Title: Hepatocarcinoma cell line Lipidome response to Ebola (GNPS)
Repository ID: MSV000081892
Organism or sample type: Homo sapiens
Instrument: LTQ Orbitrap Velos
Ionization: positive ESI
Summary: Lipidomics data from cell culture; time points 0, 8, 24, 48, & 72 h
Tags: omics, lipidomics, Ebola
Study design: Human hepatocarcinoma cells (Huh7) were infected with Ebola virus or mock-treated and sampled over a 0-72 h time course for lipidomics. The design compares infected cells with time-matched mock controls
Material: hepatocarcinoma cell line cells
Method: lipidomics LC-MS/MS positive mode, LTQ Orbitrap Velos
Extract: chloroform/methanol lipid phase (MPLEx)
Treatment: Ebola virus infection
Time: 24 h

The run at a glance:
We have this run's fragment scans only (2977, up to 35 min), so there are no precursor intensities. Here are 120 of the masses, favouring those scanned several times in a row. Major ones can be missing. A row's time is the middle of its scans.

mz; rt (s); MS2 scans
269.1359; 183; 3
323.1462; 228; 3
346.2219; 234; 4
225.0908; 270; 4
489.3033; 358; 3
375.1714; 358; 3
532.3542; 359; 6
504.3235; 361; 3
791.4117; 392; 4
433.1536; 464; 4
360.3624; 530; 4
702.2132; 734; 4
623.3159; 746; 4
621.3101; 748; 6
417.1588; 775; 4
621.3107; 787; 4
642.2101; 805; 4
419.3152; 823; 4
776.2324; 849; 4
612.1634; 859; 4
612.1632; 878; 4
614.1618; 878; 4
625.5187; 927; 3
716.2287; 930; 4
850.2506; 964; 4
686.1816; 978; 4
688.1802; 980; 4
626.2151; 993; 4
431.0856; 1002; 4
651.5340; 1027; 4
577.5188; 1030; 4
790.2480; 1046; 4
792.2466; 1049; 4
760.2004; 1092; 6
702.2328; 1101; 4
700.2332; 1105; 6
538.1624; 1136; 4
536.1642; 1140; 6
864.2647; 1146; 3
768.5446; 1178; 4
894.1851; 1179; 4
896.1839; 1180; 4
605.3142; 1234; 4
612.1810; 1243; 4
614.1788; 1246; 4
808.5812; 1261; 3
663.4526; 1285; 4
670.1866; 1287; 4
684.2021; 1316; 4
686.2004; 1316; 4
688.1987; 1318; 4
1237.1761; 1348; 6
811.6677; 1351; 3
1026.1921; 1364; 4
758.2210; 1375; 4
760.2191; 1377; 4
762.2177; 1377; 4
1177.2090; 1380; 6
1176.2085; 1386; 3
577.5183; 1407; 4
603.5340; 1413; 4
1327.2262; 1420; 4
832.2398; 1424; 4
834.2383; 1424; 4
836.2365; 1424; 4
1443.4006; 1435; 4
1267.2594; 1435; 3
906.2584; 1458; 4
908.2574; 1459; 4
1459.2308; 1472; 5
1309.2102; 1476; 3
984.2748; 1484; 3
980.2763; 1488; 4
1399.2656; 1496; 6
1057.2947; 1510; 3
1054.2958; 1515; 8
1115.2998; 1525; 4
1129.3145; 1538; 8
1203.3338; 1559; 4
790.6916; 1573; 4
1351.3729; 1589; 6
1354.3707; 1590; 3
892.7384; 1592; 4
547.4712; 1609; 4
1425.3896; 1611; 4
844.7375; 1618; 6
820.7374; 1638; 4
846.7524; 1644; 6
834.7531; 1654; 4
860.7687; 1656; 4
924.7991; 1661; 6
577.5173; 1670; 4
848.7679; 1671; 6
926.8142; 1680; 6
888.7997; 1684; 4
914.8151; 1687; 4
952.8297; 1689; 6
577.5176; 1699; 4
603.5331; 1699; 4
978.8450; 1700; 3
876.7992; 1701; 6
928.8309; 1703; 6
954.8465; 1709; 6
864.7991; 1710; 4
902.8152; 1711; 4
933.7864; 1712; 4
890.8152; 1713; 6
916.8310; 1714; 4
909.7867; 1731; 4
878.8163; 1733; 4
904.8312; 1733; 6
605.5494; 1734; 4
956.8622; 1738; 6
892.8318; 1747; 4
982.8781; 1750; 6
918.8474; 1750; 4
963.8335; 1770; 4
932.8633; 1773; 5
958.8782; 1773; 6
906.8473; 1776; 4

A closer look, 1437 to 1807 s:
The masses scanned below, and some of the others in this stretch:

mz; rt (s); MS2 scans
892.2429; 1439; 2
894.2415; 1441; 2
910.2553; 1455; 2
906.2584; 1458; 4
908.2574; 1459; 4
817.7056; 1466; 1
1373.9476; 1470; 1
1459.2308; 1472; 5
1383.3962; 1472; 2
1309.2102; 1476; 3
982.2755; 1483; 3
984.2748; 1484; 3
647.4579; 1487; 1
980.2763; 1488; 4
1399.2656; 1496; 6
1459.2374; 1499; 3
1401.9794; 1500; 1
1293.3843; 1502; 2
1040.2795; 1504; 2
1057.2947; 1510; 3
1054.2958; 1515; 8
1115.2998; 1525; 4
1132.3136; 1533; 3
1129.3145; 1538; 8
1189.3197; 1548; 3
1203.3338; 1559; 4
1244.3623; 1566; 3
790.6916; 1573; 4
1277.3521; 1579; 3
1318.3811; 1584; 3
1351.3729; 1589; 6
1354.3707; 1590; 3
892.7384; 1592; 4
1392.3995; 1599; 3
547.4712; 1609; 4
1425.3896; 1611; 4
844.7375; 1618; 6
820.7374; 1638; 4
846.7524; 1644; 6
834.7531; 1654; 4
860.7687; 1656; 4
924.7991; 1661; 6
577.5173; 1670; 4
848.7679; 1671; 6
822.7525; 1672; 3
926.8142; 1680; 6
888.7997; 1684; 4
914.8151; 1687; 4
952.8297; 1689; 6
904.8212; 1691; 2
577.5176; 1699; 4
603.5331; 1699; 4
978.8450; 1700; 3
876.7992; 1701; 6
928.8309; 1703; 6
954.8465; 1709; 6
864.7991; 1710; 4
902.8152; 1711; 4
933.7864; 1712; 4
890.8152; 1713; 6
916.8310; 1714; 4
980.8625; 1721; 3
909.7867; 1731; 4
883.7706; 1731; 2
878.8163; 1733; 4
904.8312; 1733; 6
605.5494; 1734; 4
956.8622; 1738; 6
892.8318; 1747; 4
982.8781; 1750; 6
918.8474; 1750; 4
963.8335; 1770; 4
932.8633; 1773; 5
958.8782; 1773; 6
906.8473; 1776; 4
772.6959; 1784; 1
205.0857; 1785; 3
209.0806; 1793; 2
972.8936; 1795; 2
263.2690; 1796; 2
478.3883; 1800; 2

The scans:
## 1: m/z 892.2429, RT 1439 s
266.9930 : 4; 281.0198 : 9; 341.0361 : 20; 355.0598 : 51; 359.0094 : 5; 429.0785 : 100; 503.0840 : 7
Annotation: Likely siloxane background ion. A better scan would help confirm this.

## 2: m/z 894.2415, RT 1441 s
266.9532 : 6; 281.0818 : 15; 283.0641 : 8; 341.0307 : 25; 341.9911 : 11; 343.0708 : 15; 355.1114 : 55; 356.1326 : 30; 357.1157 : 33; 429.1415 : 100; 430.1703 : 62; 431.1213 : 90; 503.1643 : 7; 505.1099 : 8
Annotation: Likely siloxane background ion. A better scan would help confirm this.

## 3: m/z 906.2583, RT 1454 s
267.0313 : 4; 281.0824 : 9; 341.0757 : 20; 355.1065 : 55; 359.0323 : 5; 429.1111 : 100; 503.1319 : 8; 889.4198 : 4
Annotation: Likely siloxane background ion. A better scan would help confirm this.

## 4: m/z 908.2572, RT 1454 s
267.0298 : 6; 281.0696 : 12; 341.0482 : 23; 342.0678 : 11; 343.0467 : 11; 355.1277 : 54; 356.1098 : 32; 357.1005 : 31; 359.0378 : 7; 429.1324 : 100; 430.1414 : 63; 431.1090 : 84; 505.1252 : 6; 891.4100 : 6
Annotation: Likely siloxane background ion. A better scan would help confirm this.

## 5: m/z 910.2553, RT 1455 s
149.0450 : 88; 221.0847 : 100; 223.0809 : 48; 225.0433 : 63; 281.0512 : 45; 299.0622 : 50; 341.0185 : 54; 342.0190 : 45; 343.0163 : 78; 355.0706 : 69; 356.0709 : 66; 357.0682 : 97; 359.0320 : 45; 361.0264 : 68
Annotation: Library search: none. No confident formula.

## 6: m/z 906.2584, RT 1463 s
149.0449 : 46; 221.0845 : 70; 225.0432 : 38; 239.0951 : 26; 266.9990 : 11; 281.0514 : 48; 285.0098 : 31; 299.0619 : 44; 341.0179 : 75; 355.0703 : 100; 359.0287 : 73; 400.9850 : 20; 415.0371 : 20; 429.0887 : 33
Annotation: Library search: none. No confident formula. Low-mass fragments fit 149.0449 C5H9O5+.

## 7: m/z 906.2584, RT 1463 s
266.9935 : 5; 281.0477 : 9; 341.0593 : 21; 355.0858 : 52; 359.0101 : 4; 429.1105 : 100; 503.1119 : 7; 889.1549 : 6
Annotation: Likely siloxane background ion. A better scan would help confirm this.

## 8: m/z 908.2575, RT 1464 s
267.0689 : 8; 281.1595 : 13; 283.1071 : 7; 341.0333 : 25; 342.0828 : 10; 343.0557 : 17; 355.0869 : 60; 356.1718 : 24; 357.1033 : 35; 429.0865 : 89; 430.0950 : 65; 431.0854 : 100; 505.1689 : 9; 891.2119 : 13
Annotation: Likely siloxane background ion. A better scan would help confirm this.

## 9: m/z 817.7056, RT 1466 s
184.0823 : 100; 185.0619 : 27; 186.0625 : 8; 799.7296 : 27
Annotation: Ion formula probably C47H96N2O6P+. The selected precursor is its M+2 isotope peak.

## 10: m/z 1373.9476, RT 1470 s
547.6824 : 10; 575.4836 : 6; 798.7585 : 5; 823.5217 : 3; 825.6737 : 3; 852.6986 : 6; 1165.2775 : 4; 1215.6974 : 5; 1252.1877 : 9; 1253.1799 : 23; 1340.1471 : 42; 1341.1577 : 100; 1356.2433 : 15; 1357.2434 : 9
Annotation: Ion formula probably C75H139O17P2+. This ion alone may not settle the call. Some main peaks are unassigned, so the spectrum may be mixed.

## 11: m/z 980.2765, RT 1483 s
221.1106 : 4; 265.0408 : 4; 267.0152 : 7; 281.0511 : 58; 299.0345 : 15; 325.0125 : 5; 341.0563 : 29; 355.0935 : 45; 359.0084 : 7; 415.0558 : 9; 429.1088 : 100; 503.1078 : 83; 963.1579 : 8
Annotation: Likely siloxane background ion. A better scan would help confirm this.

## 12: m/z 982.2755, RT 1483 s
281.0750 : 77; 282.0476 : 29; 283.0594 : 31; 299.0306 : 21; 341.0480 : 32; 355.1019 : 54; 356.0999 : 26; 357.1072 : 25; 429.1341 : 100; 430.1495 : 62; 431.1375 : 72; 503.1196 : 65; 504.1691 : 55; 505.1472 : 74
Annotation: Likely siloxane background ion. A better scan would help confirm this.

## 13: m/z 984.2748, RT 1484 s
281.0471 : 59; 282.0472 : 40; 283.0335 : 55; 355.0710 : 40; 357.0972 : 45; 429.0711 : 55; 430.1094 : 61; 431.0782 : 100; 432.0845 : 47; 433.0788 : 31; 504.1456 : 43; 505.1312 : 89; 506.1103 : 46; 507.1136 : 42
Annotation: Likely siloxane background ion. A better scan would help confirm this.

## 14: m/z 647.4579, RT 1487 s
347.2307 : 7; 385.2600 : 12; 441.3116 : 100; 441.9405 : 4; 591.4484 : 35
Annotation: Ion formula probably C42H64O3P+. A better scan would help confirm this.

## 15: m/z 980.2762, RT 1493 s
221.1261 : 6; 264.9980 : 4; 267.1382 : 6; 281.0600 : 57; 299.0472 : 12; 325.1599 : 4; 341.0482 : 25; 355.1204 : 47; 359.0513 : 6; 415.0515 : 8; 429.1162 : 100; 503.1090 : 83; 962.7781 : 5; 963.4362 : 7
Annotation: Likely siloxane background ion. A better scan would help confirm this.

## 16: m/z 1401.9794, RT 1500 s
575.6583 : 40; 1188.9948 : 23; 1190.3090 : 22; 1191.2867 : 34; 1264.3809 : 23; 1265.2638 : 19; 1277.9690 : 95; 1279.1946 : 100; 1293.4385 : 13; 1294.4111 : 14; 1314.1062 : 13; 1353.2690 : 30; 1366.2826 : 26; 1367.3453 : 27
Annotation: Ion formula probably C77H143O17P2+. This ion alone may not settle the call. Some main peaks are unassigned, so the spectrum may be mixed.

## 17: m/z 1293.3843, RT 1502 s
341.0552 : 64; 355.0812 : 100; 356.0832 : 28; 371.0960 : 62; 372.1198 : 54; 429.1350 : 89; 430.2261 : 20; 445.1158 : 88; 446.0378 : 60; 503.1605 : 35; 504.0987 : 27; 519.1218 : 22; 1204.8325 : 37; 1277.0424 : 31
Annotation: Ion formula probably C62H69O30+.

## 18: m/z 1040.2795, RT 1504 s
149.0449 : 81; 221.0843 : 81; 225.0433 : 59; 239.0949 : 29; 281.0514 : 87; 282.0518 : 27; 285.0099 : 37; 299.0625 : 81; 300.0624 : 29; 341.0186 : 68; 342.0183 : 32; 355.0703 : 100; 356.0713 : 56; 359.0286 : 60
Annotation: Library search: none. No confident formula. Low-mass fragments fit 149.0449 C5H9O5+.

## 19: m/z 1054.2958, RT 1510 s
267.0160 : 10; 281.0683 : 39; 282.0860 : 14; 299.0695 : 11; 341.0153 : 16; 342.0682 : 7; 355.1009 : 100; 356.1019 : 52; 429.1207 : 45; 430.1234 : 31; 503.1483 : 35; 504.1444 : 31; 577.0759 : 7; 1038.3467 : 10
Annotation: Likely siloxane background ion. A better scan would help confirm this.

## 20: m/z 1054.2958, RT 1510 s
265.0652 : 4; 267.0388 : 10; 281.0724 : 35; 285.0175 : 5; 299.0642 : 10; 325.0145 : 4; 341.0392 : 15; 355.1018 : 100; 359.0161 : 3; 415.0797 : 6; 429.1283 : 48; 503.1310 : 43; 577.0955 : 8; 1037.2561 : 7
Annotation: Likely siloxane background ion. A better scan would help confirm this.

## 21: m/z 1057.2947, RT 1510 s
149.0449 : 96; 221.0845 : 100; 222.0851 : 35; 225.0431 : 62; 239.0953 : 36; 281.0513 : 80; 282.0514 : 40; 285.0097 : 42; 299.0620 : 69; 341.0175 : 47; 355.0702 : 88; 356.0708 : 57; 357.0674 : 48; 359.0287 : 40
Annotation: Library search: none. No confident formula. Low-mass fragments fit 149.0449 C5H9O5+.

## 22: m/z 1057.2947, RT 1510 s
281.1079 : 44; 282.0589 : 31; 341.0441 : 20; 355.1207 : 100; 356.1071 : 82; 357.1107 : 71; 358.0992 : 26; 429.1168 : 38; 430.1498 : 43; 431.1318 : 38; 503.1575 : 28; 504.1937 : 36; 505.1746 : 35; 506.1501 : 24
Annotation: Likely siloxane background ion. A better scan would help confirm this.

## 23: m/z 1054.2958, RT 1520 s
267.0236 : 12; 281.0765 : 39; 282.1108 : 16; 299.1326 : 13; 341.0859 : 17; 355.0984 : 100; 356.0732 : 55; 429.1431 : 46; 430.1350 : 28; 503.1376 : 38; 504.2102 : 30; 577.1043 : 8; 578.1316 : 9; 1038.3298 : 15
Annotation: Likely siloxane background ion. A better scan would help confirm this.

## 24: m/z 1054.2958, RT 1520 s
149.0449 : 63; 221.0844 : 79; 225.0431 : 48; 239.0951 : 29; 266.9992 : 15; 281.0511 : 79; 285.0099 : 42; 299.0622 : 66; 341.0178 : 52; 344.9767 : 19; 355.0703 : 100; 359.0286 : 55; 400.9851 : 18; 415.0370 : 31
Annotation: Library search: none. No confident formula. Low-mass fragments fit 149.0449 C5H9O5+.

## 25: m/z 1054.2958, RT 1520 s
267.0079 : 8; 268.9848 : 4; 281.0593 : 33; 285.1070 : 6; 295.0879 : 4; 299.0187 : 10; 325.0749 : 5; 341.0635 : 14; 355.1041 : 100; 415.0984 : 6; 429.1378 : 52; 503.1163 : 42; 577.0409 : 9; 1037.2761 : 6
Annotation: Likely siloxane background ion. A better scan would help confirm this.

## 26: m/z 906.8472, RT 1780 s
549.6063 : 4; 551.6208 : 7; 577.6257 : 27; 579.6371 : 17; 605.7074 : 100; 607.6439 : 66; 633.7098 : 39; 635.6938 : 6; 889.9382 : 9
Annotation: Ion formula probably C57H112NO6+.

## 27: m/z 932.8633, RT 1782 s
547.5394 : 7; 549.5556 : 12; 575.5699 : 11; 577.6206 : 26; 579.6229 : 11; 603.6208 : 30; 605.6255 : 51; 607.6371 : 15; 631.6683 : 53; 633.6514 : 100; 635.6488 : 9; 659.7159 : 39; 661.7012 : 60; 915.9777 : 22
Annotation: Ion formula probably C59H114NO6+.

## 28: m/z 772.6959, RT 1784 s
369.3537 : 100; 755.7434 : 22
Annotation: Ion formula probably C53H90NO2+. A better scan would help confirm this.

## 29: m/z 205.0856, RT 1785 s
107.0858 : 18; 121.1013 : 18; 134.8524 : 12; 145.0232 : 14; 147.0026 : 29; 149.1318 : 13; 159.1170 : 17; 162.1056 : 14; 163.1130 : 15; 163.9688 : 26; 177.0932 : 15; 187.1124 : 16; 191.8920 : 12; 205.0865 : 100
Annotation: Ion formula probably C12H13O3+. A better scan would help confirm this.

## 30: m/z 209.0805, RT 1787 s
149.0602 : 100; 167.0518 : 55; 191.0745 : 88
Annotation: Ion C11H13O4+, likely [M+H]+ of C11H12O4; structure open. Some main peaks are unassigned, so the spectrum may be mixed.

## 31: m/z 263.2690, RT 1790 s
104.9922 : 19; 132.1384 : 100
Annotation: Ion formula probably C14H35N2O2+.

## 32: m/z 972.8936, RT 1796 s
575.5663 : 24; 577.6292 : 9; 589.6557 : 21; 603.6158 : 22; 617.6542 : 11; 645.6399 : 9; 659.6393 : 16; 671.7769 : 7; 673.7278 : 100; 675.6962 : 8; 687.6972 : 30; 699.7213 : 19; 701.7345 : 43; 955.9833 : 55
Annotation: Ion formula probably C62H118NO6+.

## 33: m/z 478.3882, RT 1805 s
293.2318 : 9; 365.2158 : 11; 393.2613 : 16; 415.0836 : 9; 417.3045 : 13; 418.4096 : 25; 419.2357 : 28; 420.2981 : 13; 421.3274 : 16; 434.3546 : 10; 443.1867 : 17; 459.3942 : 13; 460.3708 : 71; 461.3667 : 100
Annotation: Ion formula probably C29H52NO4+.

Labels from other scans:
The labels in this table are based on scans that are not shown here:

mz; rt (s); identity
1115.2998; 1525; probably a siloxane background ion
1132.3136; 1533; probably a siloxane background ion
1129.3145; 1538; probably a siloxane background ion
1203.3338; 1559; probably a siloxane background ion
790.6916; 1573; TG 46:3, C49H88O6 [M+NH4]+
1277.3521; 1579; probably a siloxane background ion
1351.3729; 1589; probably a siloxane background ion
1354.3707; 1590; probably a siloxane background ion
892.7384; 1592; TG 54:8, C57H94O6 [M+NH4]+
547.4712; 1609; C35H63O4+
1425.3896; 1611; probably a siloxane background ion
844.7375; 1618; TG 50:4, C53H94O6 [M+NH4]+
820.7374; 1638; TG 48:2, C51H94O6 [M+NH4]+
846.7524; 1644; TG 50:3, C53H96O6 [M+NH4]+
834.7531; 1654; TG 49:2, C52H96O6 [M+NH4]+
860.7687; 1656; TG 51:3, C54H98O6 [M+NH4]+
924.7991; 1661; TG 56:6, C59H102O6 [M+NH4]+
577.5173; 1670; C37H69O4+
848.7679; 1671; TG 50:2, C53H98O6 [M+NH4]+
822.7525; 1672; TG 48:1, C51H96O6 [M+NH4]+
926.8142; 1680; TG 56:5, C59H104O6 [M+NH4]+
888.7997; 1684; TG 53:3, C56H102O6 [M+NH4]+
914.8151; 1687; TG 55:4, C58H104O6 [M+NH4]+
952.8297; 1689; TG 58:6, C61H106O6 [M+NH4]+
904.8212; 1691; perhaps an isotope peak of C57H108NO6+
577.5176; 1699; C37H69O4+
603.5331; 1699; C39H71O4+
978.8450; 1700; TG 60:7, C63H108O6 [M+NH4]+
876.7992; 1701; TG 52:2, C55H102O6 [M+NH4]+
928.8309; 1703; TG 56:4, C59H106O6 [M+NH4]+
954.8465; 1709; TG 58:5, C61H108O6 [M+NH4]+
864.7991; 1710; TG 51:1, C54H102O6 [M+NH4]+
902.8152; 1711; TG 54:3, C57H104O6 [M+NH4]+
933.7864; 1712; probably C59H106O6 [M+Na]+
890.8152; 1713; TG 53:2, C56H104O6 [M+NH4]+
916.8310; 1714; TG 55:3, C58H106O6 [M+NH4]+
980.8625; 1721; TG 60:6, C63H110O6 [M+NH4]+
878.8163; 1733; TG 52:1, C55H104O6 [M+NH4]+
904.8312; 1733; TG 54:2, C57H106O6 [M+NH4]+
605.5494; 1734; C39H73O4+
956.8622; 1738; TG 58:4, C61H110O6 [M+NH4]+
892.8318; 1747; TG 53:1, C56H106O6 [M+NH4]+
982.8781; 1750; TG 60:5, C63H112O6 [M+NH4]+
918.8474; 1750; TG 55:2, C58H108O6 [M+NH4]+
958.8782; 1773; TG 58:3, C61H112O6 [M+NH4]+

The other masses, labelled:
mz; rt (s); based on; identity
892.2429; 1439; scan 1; probably a siloxane background ion
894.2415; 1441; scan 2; probably a siloxane background ion
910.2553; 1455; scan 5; no label
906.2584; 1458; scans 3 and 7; probably a siloxane background ion
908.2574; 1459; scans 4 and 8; probably a siloxane background ion
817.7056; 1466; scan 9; perhaps an isotope peak of C47H96N2O6P+
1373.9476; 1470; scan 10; tentatively C75H139O17P2+ (the spectrum may be mixed)
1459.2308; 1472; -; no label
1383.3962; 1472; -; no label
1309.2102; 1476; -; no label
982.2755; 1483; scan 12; probably a siloxane background ion
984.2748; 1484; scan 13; probably a siloxane background ion
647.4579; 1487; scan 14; tentatively C42H64O3P+
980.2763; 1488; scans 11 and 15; probably a siloxane background ion
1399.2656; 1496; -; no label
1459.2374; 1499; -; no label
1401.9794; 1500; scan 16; tentatively C77H143O17P2+ (the spectrum may be mixed)
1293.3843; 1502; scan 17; tentatively C62H69O30+
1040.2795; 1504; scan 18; no label
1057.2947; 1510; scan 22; probably a siloxane background ion
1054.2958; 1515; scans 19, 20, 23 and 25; probably a siloxane background ion
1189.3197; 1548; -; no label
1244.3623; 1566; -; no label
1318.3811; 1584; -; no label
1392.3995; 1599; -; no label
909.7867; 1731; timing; probably [M+Na]+ of the molecule that gives 904.8312 (TG 54:2)
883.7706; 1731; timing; probably [M+Na]+ of the molecule that gives 878.8163 (TG 52:1)
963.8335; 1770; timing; probably [M+Na]+ of the molecule that gives 958.8782 (TG 58:3)
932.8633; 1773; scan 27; tentatively C59H114NO6+
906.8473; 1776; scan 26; tentatively C57H112NO6+
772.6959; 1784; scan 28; tentatively C53H90NO2+
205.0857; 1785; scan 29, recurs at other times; tentatively C12H13O3+ (perhaps background, or a peak's tail)
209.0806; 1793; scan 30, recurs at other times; probably C11H12O4 [M+H]+ (the spectrum may be mixed) (perhaps background, or a peak's tail)
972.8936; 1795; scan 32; tentatively C62H118NO6+
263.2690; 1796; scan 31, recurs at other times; tentatively C14H35N2O2+ (perhaps background, or a peak's tail)
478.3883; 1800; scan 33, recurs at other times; tentatively C29H52NO4+ (perhaps background, or a peak's tail)

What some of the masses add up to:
- At 1733 s, 2 masses probably come from one molecule, TG 52:1 (C55H104O6): 878.8163 [M+NH4]+ and 883.7706 [M+Na]+.
- At 1733 s, 2 masses probably come from one molecule, TG 54:2 (C57H106O6): 904.8312 [M+NH4]+ and 909.7867 [M+Na]+.
- At 1773 s, 2 masses probably come from one molecule, TG 58:3 (C61H112O6): 958.8782 [M+NH4]+ and 963.8335 [M+Na]+.